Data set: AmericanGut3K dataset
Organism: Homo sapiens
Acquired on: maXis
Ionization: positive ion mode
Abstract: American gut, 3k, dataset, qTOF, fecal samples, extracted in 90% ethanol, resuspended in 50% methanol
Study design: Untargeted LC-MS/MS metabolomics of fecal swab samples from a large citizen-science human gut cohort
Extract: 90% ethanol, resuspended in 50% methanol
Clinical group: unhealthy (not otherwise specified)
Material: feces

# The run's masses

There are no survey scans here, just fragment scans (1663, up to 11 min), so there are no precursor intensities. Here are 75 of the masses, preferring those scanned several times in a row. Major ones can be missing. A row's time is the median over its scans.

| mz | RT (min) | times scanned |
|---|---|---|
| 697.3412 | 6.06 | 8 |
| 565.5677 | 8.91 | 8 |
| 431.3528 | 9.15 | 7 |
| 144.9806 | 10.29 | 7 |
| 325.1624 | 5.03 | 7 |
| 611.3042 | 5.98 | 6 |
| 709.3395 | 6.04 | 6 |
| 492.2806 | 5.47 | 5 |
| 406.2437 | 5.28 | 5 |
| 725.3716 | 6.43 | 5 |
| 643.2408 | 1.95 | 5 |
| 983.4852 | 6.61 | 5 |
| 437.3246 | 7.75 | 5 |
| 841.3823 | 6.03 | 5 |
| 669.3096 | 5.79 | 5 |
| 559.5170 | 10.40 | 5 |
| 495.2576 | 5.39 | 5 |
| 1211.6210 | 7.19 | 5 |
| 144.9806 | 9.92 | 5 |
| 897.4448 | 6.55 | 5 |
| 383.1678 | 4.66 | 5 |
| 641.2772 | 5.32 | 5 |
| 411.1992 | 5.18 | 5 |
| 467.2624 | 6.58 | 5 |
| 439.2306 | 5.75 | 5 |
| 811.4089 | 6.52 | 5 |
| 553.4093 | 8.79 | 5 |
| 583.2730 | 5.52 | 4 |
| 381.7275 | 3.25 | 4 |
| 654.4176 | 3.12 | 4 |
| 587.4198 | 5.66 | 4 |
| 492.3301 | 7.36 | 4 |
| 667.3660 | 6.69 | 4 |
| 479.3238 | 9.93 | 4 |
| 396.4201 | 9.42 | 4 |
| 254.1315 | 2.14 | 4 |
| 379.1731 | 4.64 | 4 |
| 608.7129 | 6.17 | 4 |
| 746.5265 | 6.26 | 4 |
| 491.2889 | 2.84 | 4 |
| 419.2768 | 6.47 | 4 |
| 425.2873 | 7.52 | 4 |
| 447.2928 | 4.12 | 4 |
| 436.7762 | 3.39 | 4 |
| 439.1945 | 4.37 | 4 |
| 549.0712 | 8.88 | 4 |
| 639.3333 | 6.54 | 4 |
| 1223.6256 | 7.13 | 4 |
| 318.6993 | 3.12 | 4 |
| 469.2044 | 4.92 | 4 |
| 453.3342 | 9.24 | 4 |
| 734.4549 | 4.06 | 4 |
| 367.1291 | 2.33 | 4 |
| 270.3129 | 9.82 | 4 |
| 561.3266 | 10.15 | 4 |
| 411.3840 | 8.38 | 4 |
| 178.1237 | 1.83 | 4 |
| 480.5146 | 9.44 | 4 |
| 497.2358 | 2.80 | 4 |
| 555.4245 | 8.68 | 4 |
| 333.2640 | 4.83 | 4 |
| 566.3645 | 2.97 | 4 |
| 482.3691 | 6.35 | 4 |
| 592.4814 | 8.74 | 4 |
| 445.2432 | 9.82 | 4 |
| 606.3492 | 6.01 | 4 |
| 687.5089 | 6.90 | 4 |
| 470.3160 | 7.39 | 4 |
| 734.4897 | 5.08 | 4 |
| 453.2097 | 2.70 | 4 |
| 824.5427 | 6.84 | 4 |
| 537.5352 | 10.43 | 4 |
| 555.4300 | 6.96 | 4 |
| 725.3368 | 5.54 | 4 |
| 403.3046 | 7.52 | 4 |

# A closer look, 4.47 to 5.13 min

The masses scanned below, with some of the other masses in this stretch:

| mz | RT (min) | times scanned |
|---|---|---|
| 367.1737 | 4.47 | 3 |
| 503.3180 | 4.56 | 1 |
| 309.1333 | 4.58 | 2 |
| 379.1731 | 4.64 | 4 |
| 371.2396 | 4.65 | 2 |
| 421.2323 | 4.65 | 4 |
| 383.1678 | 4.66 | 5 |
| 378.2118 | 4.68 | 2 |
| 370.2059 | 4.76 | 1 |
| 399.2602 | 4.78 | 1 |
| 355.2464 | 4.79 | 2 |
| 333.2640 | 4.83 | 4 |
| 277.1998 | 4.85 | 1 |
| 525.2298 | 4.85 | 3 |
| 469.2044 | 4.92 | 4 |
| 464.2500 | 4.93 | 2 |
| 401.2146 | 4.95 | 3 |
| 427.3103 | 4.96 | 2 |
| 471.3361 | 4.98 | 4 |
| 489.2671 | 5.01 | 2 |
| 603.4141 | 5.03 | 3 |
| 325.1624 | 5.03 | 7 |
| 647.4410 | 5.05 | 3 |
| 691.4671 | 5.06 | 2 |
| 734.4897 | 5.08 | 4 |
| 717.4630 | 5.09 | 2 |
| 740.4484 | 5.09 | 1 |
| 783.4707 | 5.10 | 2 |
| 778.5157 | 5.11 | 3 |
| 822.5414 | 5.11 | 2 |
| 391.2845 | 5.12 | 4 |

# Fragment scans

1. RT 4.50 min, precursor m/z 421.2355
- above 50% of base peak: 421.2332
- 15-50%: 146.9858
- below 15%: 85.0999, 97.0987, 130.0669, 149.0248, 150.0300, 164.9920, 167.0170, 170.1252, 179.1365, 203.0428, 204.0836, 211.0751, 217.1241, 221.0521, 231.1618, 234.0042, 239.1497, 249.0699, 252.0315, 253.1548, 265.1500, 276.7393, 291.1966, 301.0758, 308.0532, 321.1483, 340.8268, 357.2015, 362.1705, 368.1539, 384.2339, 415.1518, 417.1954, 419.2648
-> Best ion formula, uncertain: C18H39NaO7P+. A better scan would help confirm this.

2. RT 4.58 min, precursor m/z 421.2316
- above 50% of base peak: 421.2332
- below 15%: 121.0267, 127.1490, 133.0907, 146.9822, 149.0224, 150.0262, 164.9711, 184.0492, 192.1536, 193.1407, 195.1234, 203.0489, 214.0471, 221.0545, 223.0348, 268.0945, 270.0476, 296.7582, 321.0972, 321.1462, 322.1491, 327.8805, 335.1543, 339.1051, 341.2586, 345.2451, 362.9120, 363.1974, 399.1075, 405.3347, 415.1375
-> Best ion formula, uncertain: C18H39NaO7P+.

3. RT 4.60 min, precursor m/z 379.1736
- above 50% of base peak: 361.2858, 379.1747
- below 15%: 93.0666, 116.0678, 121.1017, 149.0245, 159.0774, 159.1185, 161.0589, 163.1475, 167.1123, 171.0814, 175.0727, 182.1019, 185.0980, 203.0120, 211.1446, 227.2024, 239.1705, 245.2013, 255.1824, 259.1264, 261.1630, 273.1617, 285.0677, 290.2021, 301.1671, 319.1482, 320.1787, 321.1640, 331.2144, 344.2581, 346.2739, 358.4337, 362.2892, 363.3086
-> Best ion formula, uncertain: C20H27O7+. A better scan would help confirm this.

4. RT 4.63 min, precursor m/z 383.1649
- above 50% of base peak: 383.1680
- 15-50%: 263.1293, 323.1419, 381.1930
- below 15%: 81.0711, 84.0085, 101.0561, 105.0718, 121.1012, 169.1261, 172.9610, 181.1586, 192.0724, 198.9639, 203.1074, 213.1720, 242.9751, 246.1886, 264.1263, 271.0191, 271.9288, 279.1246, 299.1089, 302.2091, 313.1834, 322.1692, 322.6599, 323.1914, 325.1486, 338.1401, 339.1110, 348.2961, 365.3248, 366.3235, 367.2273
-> Best ion formula, uncertain: C17H28NaO8+. A better scan would help confirm this.

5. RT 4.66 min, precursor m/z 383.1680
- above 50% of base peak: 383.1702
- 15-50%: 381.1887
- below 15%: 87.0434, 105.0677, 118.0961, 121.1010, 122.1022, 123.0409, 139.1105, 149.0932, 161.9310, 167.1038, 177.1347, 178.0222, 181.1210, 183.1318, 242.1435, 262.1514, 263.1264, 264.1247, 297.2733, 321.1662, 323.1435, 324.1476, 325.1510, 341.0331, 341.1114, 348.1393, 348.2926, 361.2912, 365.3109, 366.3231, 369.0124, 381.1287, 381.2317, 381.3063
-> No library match. No formula scored well. Fragments with one fitting formula: 121.1010 C9H13+, 87.0434 C4H7O2+.

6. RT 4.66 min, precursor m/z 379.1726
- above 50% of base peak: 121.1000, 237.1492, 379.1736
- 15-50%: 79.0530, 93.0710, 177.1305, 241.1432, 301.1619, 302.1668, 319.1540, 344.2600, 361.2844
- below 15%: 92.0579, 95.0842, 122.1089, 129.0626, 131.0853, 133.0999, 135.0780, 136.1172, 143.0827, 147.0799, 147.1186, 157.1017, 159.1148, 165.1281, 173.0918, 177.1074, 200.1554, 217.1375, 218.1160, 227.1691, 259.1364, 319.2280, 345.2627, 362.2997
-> Composition C20H27O7+; not identified further. A better scan would help confirm this.

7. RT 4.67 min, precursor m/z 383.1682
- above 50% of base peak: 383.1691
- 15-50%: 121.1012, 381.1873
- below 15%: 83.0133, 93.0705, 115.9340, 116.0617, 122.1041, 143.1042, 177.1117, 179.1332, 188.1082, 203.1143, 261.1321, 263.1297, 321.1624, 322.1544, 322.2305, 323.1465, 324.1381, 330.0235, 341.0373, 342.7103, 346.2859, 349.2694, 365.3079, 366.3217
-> Best ion formula, uncertain: C17H28NaO8+. A better scan would help confirm this.

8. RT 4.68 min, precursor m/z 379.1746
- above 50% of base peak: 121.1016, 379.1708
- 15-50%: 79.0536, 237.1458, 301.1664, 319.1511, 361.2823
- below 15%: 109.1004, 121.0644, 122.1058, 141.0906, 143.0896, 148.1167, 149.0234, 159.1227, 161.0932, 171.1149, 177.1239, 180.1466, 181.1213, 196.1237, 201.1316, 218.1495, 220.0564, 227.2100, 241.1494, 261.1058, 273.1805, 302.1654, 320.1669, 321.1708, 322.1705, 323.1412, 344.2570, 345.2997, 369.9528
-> Best ion formula, uncertain: C18H28NaO7+. A better scan would help confirm this. Estimated probability 0.56.
Fragment ions:
- 79.0536 C6H7+
- 109.1004 C8H13+
- 121.0644 C8H9O+
- 121.1016 C9H13+
- 141.0906 C8H13O2+
- 149.0234 C8H5O3+
- 161.0932 C9H14NaO+
- 177.1239 C10H18NaO+
- 181.1213 C11H17O2+
- 237.1458 C12H22NaO3+
- 273.1805 C16H26NaO2+
- 319.1511 C16H24NaO5+
- 321.1708 C18H25O5+
- 379.1708 C18H28NaO7+ (precursor)

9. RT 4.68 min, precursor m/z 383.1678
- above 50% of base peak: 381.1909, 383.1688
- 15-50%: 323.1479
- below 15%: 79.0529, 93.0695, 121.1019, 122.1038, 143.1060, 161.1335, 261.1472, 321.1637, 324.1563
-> Best ion formula, uncertain: C17H28NaO8+. A better scan would help confirm this.

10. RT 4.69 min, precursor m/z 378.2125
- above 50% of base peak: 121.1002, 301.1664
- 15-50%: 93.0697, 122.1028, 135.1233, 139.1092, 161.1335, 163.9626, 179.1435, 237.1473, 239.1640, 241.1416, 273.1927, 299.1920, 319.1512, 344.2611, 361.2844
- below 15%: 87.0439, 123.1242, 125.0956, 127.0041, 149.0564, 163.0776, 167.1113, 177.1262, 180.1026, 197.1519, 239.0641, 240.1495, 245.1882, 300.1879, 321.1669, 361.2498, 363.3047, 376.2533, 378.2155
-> Composition C17H32NO8+; not identified further. A better scan would help confirm this.

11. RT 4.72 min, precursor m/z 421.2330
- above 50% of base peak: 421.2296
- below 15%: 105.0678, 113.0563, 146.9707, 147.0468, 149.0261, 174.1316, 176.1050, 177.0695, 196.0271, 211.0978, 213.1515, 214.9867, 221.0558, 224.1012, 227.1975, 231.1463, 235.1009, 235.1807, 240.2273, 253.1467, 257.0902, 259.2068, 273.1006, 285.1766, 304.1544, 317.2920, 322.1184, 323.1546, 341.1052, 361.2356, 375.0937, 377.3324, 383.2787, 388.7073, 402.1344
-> Best ion formula, uncertain: C18H39NaO7P+. A better scan would help confirm this.

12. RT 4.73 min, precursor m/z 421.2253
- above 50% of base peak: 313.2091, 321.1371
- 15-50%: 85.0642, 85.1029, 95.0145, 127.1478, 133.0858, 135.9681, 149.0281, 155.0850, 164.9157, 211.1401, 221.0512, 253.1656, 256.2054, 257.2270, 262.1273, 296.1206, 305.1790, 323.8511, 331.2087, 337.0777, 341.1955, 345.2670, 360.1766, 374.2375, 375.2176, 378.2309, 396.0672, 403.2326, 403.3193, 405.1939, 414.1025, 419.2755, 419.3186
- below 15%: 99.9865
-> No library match. No formula scored well. Losses from the precursor: CH2O2 to 375.2176. Fragments with one fitting formula: 155.0850 C12H11+, 127.1478 C9H19+.

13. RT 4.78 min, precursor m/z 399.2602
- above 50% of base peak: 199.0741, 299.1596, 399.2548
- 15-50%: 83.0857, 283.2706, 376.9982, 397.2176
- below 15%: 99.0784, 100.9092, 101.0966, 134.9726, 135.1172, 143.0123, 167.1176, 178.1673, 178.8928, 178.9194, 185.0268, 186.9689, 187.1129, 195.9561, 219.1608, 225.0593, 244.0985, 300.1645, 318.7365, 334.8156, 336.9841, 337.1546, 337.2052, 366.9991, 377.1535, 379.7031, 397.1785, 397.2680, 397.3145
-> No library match. No formula scored well. Fragments with one fitting formula: 135.1172 C10H15+, 101.0966 C6H13O+, 83.0857 C6H11+.

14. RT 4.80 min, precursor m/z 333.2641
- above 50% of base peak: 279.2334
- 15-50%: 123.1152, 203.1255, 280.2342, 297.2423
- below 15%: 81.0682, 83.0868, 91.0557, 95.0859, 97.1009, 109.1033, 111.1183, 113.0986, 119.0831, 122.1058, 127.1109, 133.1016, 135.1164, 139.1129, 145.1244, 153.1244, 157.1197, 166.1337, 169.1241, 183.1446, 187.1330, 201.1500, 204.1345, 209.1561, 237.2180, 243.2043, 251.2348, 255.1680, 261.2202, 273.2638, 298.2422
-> Composition C18H37O5+; not identified further. A better scan would help confirm this.

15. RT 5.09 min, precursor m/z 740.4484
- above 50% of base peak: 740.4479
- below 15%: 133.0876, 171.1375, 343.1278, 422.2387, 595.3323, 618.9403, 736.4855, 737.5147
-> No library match. Tentative formulas, best first: C39H67NO10P+, score 0.15.

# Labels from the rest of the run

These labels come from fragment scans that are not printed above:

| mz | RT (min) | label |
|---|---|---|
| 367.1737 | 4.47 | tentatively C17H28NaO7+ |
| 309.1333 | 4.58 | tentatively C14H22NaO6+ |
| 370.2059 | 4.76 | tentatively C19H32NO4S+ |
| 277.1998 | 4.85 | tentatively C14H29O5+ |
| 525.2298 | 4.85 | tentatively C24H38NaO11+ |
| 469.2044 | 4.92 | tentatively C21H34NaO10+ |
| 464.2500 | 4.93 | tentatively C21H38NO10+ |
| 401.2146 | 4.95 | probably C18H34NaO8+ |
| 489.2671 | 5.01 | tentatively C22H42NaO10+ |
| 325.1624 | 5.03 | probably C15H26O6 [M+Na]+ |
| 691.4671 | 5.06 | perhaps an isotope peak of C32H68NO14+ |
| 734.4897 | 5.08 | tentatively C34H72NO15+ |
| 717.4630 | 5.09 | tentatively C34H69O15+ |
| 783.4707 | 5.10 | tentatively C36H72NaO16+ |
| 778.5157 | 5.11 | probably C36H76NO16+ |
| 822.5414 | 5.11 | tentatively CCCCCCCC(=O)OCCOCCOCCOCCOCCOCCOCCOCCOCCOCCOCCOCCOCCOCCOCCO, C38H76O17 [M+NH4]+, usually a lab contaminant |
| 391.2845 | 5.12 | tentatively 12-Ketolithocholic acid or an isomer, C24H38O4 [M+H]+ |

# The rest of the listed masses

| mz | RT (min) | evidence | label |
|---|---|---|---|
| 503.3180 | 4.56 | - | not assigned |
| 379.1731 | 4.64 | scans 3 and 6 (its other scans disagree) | tentatively C20H27O7+ |
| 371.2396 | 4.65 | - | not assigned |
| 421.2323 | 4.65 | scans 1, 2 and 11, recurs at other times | tentatively C18H39NaO7P+ (perhaps background, or a peak's tail) |
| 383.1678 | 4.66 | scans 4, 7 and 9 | tentatively C17H28NaO8+ |
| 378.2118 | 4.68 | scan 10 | probably C17H32NO8+ |
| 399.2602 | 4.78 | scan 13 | not assigned |
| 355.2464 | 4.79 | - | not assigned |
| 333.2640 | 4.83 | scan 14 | probably C18H37O5+ |
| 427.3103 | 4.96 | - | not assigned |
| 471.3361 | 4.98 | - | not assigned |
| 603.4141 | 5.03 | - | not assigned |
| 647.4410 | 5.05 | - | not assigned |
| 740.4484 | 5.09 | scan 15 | not assigned |